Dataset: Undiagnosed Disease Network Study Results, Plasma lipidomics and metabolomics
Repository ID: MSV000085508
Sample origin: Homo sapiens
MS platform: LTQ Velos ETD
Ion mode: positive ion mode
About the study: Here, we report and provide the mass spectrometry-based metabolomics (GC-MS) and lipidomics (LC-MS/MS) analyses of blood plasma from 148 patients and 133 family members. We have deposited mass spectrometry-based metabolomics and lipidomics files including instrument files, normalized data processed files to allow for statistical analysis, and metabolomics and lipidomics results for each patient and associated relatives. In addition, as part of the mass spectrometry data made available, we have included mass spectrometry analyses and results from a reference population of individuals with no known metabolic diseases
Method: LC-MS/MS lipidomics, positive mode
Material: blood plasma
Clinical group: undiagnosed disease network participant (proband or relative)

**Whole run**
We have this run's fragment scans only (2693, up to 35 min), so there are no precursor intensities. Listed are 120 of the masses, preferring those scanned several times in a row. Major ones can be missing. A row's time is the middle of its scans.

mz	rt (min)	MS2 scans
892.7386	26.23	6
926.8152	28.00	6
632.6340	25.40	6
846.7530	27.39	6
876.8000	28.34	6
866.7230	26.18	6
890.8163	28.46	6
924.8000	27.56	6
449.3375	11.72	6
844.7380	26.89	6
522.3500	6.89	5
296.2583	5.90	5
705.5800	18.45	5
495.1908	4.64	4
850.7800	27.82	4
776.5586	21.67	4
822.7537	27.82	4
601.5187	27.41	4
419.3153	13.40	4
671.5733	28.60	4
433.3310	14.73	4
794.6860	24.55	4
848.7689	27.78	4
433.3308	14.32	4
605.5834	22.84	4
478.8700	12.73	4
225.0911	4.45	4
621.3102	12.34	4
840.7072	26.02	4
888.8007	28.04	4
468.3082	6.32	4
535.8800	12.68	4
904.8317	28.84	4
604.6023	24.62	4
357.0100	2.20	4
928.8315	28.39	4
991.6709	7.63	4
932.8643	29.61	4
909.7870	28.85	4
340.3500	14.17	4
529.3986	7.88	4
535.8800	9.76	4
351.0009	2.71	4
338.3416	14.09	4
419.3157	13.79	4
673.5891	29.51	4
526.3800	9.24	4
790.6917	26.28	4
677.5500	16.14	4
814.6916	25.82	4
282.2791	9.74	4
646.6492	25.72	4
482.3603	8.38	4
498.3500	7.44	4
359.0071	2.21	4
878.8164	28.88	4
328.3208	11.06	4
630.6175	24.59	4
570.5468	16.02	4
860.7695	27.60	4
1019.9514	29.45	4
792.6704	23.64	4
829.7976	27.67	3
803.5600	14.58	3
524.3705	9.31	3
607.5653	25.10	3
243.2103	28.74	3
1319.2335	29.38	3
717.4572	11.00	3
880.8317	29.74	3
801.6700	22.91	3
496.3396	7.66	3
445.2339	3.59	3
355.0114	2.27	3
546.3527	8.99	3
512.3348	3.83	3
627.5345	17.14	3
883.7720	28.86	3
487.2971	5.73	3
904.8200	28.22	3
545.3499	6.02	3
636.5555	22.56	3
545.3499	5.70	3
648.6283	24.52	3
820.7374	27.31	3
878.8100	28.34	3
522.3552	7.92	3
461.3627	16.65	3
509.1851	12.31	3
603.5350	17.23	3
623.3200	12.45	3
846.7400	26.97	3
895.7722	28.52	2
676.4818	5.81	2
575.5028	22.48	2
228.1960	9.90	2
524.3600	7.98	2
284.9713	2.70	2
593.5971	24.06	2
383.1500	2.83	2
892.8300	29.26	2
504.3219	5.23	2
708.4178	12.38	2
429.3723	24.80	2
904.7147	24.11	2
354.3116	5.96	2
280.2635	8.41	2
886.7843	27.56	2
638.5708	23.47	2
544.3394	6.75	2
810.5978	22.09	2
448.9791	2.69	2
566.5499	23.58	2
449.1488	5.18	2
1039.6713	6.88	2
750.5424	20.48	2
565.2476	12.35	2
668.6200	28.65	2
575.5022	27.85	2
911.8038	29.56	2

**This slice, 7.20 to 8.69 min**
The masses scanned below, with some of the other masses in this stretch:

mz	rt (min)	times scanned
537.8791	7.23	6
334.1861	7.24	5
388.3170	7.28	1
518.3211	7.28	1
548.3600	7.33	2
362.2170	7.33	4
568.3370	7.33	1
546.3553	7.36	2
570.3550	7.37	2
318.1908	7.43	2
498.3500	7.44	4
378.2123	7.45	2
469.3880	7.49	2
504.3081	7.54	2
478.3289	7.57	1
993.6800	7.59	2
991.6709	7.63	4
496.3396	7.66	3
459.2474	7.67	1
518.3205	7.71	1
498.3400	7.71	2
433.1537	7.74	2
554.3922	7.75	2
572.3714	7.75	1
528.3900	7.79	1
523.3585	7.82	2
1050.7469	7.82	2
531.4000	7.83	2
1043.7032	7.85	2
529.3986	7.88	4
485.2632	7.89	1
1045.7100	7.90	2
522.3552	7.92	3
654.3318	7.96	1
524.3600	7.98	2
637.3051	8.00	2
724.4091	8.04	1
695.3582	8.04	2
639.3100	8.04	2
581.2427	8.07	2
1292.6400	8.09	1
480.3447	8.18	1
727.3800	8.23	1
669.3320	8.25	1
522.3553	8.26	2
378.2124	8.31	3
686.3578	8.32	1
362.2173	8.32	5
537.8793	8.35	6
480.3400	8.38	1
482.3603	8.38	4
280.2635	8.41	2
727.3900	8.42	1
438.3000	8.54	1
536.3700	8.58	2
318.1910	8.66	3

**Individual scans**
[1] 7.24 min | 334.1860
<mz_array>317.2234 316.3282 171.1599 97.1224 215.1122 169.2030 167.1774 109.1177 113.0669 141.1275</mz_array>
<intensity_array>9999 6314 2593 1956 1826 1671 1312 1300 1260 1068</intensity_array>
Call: The ion is C15H28NO7+. This scan alone may not settle the call.

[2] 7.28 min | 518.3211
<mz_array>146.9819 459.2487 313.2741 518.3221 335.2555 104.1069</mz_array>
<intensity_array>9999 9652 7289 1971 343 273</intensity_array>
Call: Tentatively the lipid LPC 16:0 (C24H50NO7P, [M+Na]+).
Peaks:
- 146.9819 = C2H5NaO4P+
- 313.2741 = C19H37O3+
- 459.2487 = C21H41NaO7P+ (loss of C3H9N)
- 518.3221 = C24H50NNaO7P+ precursor

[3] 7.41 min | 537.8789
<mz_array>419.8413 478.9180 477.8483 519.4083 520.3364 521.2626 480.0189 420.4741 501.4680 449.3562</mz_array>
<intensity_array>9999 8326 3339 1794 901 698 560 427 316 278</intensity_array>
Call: Reads as inorganic or metal-containing ion. This scan alone may not settle the call.

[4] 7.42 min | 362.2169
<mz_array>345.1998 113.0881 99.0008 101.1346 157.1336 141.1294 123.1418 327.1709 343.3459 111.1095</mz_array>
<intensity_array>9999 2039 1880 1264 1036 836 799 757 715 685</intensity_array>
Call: The ion is C17H32NO7+. This scan alone may not settle the call.

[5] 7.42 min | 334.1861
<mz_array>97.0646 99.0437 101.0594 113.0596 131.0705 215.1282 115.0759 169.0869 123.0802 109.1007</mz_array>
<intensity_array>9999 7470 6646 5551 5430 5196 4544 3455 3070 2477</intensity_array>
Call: Likely formula C15H24O7 ([M+NH4]+, ion C15H28NO7+). This scan alone may not settle the call.
Peaks:
- 97.0646 = C6H9O+
- 99.0437 = C5H7O2+
- 101.0594 = C5H9O2+
- 109.1007 = C8H13+
- 113.0596 = C6H9O2+
- 115.0759 = C6H11O2+
- 123.0802 = C8H11O+
- 131.0705 = C6H11O3+
- 215.1282 = C11H19O4+

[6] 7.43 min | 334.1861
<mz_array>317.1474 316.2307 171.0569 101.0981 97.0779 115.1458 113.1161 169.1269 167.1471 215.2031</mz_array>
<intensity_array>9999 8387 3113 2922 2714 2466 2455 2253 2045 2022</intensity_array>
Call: The ion is C15H28NO7+. This scan alone may not settle the call.

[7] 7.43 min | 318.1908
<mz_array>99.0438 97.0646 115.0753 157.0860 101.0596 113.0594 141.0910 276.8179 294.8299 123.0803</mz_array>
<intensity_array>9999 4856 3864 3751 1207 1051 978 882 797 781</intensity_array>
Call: Likely formula C15H24O6 ([M+NH4]+, ion C15H28NO6+).
Structure candidates for C15H24O6 [M+NH4]+, most likely first:
- CC=COC1C(C2COC(C)(C)O2)OC2OC(C)(C)OC21 11%
- other 89%
Peaks:
- 97.0646 = C6H9O+
- 99.0438 = C5H7O2+
- 101.0596 = C5H9O2+
- 113.0594 = C6H9O2+
- 115.0753 = C6H11O2+
- 123.0803 = C8H11O+
- 141.0910 = C8H13O2+
- 157.0860 = C8H13O3+

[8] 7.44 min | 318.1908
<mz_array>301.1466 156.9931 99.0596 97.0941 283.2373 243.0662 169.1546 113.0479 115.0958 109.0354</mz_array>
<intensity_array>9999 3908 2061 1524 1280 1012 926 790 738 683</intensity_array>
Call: The ion is C15H28NO6+. This scan alone may not settle the call.

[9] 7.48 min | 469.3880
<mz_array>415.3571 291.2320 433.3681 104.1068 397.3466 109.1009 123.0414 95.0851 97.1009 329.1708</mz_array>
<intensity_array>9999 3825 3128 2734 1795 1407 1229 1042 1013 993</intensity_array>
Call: Ion formula probably C28H53O5+.
Peaks:
- 95.0851 = C7H11+
- 97.1009 = C7H13+
- 109.1009 = C8H13+
- 397.3466 = C28H45O+
- 415.3571 = C28H47O2+ (loss of 3 H2O)
- 433.3681 = C28H49O3+ (loss of 2 H2O)

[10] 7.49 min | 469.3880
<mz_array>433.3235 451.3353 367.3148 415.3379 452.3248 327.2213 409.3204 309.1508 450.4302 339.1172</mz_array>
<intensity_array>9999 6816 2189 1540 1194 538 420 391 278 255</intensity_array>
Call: Ion formula probably C28H53O5+. This scan alone may not settle the call. Much of the strong signal is not assigned to this ion.

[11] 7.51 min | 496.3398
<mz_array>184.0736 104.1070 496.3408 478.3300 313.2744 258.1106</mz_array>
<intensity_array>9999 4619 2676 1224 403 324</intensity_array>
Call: [M+H]+ of LPC 16:0, C24H50NO7P (rule-based lipid annotation). Branching and the place of the chain on the backbone are not determined.
Peaks:
- 104.1070 = C5H14NO+
- 184.0736 = C5H15NO4P+
- 313.2744 = C19H37O3+
- 478.3300 = C24H49NO6P+ (loss of H2O)
- 496.3408 = C24H51NO7P+ precursor

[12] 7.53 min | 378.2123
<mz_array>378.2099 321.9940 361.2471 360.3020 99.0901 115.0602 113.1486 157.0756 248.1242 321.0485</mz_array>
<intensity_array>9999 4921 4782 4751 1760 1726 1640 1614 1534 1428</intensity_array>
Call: Small ions: 157.0756 C10H9N2+. No confident formula. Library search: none.

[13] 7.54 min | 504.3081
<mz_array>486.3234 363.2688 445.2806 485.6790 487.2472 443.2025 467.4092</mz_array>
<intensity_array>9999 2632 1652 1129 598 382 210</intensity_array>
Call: The ion is C25H47NO7P+. This scan alone may not settle the call.

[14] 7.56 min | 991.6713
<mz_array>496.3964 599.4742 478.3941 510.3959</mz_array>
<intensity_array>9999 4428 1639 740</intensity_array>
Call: Elutes with scan 11, and the two masses fit one molecule, C24H50NO7P, as [M+H]+ there and [2M+H]+ here. So this ion is probably C48H101N2O14P2+.
Peaks:
- 599.4742 = C30H68N2O7P+

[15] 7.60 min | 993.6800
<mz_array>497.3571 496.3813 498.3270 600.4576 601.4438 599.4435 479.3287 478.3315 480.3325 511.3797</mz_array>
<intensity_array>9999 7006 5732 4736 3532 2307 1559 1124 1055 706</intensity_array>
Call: Ion formula probably C48H101N2O14P2+. The selected precursor is its M+2 isotope peak.

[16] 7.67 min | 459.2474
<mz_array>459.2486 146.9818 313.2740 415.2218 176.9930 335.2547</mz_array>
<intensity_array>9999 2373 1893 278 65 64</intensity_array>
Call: [M+Na]+ of C21H41O7P; a weak lead is C=COP(=O)(O)OCC(O)COC(=O)CCCCCCCCCCCCCCC or something close to it. Likely class: Glycerophospholipids.
Structure candidates for C21H41O7P [M+Na]+, most likely first:
- C=COP(=O)(O)OCC(O)COC(=O)CCCCCCCCCCCCCCC 25%
- CCCCCCCCCCCCCCCC(=O)OCC(O)COP1(=O)OCCO1 (in silico) 10%
- other 65%
Peaks:
- 146.9818 = C2H5NaO4P+
- 313.2740 = C19H37O3+
- 415.2218 = C19H37NaO6P+ (loss of C2H4O)
- 459.2486 = C21H41NaO7P+ precursor

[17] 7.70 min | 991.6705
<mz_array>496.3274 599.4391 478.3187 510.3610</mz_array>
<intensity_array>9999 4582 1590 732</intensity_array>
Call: Elutes with scan 11, and together they fit one molecule, C24H50NO7P, as [M+H]+ there and [2M+H]+ here. That would make the ion C48H101N2O14P2+.
Peaks:
- 599.4391 = C29H64N2O8P+

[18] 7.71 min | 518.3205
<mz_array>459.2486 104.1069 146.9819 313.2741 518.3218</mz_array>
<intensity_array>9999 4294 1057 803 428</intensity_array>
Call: This mass peaks at the same time as that of scan 11, and together they fit one molecule, C24H50NO7P, as [M+H]+ there and [M+Na]+ here. Likely the lipid LPC 16:0 (C24H50NO7P, [M+Na]+).
Peaks:
- 104.1069 = C5H14NO+
- 146.9819 = C2H5NaO4P+
- 313.2741 = C19H37O3+
- 459.2486 = C21H41NaO7P+ (loss of C3H9N)
- 518.3218 = C24H50NNaO7P+ precursor

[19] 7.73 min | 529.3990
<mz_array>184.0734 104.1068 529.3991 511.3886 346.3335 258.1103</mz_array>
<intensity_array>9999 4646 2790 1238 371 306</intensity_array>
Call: Losses from the precursor: H2O to 511.3886. Formula candidates: C32H53N2O4+ 0.82; C25H58N2O7P+ 0.15. The first would be C32H52N2O4 as [M+H]+. Assuming C32H53N2O4+: fragment formulas: 511.3886 C32H51N2O3+, 104.1068 C5H14NO+. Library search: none.

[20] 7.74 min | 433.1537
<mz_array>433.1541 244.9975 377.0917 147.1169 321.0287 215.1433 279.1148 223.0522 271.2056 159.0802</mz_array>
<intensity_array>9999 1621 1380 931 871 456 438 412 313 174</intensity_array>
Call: Losses from the precursor: C4H8 to 377.0917. Small ions: 147.1169 C11H15+. Formula candidates: C24H27NaO4P+ 0.16. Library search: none.

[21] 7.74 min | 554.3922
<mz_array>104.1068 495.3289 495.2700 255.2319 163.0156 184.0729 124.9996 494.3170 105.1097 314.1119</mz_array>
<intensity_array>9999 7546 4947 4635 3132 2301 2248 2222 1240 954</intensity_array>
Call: Ion formula probably C26H57N3O7P+. This scan alone may not settle the call.
Peaks:
- 104.1068 = C5H14NO+
- 124.9996 = C2H6O4P+
- 163.0156 = C5H8O4P+
- 184.0729 = C5H15NO4P+
- 255.2319 = C16H31O2+
- 314.1119 = C9H21N3O7P+

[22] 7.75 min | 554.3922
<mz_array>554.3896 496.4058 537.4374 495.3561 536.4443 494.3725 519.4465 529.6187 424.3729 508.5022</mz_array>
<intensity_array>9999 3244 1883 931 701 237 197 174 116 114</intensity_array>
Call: Ion formula probably C26H57N3O7P+. This scan alone may not settle the call.

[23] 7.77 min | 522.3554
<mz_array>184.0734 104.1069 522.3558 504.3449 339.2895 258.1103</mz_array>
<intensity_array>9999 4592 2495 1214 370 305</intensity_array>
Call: lysophosphatidylcholine; LPC 18:1; C26H52NO7P; [M+H]+. Double-bond position and branching are not determined.
Peaks:
- 104.1069 = C5H14NO+
- 184.0734 = C5H15NO4P+
- 504.3449 = C26H51NO6P+ (loss of H2O)
- 522.3558 = C26H53NO7P+ precursor

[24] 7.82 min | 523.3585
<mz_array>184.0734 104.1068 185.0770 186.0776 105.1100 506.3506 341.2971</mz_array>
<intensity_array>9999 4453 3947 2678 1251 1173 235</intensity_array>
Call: The ion is C26H53NO7P+. Likely class: Glycerophospholipids. The selected precursor is its M+1 isotope peak.

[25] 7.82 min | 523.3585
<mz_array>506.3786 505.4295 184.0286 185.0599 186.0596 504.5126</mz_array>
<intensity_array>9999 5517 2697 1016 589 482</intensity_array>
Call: The ion is C26H53NO7P+. The selected precursor is its M+1 isotope peak.

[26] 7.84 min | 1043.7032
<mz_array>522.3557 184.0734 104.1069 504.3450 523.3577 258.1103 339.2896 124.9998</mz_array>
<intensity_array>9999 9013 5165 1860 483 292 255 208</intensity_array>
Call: Appears at about the same time as scan 23, and the two masses fit one molecule, C26H52NO7P, as [M+H]+ there and [2M+H]+ here. That would make the ion C52H105N2O14P2+.
Peaks:
- 104.1069 = C5H14NO+
- 184.0734 = C5H15NO4P+

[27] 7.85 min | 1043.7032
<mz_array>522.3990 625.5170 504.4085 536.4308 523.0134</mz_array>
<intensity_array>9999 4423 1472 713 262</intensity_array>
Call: Comes out with scan 23, and together they fit one molecule, C26H52NO7P, as [M+H]+ there and [2M+H]+ here. That would make the ion C52H105N2O14P2+.

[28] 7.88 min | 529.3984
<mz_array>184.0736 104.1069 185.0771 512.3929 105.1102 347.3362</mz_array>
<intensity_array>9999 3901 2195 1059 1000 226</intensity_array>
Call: Small ions: 104.1069 C5H14NO+. Possible markers: 104.1069 (choline). Formula candidates: C25H58N2O7P+ 0.12. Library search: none.

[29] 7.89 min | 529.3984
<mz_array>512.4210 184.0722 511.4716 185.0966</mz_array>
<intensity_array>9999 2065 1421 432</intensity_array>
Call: Ion formula probably C32H53N2O4+. This scan alone may not settle the call. Much of the strong signal is not assigned to this ion.

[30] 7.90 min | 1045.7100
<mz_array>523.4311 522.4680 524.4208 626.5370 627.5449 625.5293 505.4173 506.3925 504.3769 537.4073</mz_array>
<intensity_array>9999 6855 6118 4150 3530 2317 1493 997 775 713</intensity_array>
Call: The ion is C52H105N2O14P2+. The selected precursor is its M+2 isotope peak.

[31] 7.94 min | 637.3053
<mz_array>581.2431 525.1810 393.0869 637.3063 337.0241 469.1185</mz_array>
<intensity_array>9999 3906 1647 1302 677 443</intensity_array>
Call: Ion formula probably C33H51O8P2+. Another ion of the same compound would help confirm this.
Peaks:
- 337.0241 = C11H15O8P2+
- 393.0869 = C15H23O8P2+
- 469.1185 = C21H27O8P2+
- 525.1810 = C25H35O8P2+
- 581.2431 = C29H43O8P2+ (loss of C4H8)
- 637.3063 = C33H51O8P2+ precursor

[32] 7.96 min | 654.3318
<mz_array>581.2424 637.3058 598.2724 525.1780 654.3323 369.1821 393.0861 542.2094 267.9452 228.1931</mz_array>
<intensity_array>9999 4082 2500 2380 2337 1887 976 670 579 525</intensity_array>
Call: Ion formula probably C33H54NO8P2+.
Structure candidates for C33H50O8P2 [M+NH4]+, most likely first:
- CC(C)(C)c1ccc(OP2(=O)OCC3(CO2)COP(=O)(Oc2ccc(C(C)(C)C)cc2C(C)(C)C)OC3)c(C(C)(C)C)c1 33%
- other 67%
Peaks:
- 369.1821 = C19H30O5P+
- 393.0861 = C15H23O8P2+
- 525.1780 = C25H35O8P2+
- 581.2424 = C29H43O8P2+ (loss of C4H11N)
- 637.3058 = C33H51O8P2+ (loss of NH3)
- 654.3323 = C33H54NO8P2+ precursor

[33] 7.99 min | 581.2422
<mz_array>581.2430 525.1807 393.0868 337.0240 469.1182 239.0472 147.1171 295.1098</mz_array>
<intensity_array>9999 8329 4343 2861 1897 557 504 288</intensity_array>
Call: Losses from the precursor: C4H8 to 525.1807. Small ions: 147.1171 C11H15+. Formula candidates: C29H43O8P2+ 0.21. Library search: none.

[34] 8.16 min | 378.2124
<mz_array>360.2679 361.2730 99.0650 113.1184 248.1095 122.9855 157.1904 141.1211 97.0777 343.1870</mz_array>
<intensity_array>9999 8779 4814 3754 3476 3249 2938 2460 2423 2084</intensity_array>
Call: Ion formula probably C17H32NO8+. This scan alone may not settle the call.

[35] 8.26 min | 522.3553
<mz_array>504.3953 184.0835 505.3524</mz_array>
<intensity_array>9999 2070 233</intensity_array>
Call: The ion is C26H53NO7P+. This scan alone may not settle the call. Much of the strong signal is not assigned to this ion.

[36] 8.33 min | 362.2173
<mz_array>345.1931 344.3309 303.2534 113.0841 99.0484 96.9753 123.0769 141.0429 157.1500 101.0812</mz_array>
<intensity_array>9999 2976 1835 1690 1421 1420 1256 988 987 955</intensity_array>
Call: The ion is C17H32NO7+. This scan alone may not settle the call.

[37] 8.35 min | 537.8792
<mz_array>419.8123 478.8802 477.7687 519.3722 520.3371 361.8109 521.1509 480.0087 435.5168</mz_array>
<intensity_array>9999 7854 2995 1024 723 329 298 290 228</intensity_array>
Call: Reads as inorganic or metal-containing ion.

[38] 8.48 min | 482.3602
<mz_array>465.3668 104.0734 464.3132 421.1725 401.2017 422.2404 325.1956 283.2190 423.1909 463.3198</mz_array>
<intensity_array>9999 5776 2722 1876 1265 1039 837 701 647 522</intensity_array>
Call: The ion is C24H53NO6P+. This scan alone may not settle the call. Much of the strong signal is not assigned to this ion.

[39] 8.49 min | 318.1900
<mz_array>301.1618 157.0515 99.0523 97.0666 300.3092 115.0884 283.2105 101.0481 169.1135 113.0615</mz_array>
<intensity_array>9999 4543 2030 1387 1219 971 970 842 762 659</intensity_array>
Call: Ion formula probably C15H28NO6+. This scan alone may not settle the call.

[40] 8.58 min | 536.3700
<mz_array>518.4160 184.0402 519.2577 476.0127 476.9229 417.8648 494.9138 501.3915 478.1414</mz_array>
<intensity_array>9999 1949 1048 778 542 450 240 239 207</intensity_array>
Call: Ion formula probably C27H55NO7P+. This scan alone may not settle the call. Much of the strong signal is not assigned to this ion.

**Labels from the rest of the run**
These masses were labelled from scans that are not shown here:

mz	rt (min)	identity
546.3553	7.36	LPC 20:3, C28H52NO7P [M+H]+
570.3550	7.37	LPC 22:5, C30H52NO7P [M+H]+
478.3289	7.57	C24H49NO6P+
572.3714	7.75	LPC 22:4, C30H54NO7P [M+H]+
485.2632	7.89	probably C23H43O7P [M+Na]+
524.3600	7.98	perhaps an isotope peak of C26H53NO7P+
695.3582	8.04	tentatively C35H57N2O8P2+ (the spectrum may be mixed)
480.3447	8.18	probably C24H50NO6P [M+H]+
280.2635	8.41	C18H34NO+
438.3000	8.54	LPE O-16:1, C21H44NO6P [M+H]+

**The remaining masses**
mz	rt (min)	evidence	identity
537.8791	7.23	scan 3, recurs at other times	probably an inorganic or metal-containing ion (perhaps background, or a peak's tail)
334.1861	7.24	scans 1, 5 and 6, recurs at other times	probably C15H24O7 [M+NH4]+ (perhaps background, or a peak's tail)
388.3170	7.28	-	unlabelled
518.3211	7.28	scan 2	tentatively LPC 16:0, C24H50NO7P [M+Na]+
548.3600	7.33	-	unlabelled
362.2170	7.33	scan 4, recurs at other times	probably C17H32NO7+ (perhaps background, or a peak's tail)
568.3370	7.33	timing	probably [M+Na]+ of the molecule that gives 546.3553 (LPC 20:3)
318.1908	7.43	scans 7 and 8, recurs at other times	probably C15H24O6 [M+NH4]+ (perhaps background, or a peak's tail)
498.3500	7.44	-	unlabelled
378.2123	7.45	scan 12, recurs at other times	unlabelled (perhaps background, or a peak's tail)
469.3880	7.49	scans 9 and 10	tentatively C28H53O5+
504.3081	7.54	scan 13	probably C25H47NO7P+
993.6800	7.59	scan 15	perhaps an isotope peak of C48H101N2O14P2+
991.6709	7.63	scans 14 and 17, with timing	probably [2M+H]+ of the molecule that gives 496.3396 (LPC 16:0)
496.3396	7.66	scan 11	LPC 16:0, C24H50NO7P [M+H]+
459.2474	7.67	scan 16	tentatively C=COP(=O)(O)OCC(O)COC(=O)CCCCCCCCCCCCCCC or an isomer, C21H41O7P [M+Na]+
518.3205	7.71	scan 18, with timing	probably [M+Na]+ of the molecule that gives 496.3396 (LPC 16:0)
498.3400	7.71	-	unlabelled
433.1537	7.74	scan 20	unlabelled
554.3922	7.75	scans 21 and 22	tentatively C26H57N3O7P+
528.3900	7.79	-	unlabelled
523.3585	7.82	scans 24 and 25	perhaps an isotope peak of C26H53NO7P+
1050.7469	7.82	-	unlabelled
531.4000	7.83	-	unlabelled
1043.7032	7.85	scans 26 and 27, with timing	probably [2M+H]+ of the molecule that gives 522.3552 (LPC 18:1)
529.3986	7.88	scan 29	tentatively C32H53N2O4+ (the spectrum may be mixed)
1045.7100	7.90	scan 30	perhaps an isotope peak of C52H105N2O14P2+
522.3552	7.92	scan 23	LPC 18:1, C26H52NO7P [M+H]+
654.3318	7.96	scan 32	tentatively C33H54NO8P2+
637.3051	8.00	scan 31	tentatively C33H51O8P2+
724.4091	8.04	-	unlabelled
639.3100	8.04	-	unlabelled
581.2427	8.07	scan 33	unlabelled
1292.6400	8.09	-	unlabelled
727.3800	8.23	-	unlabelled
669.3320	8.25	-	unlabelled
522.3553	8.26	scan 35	probably C26H53NO7P+ (the spectrum may be mixed)
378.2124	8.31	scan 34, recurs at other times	tentatively C17H32NO8+ (perhaps background, or a peak's tail)
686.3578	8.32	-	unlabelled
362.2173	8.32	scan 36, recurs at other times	probably C17H32NO7+ (perhaps background, or a peak's tail)
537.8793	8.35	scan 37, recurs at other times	probably an inorganic or metal-containing ion (perhaps background, or a peak's tail)
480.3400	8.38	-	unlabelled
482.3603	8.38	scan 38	probably C24H53NO6P+ (the spectrum may be mixed)
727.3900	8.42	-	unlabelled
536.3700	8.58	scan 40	tentatively C27H55NO7P+ (the spectrum may be mixed)
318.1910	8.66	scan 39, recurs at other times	tentatively C15H28NO6+ (perhaps background, or a peak's tail)

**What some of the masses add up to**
- At 7.36 min, 2 masses probably come from one molecule, LPC 20:3 (C28H52NO7P): 546.3553 [M+H]+ and 568.3370 [M+Na]+.
- At 7.66 min, 3 masses probably come from one molecule, LPC 16:0 (C24H50NO7P): 496.3396 [M+H]+, 518.3205 [M+Na]+ and 991.6709 [2M+H]+.
- At 7.92 min, 2 masses probably come from one molecule, LPC 18:1 (C26H52NO7P): 522.3552 [M+H]+ and 1043.7032 [2M+H]+.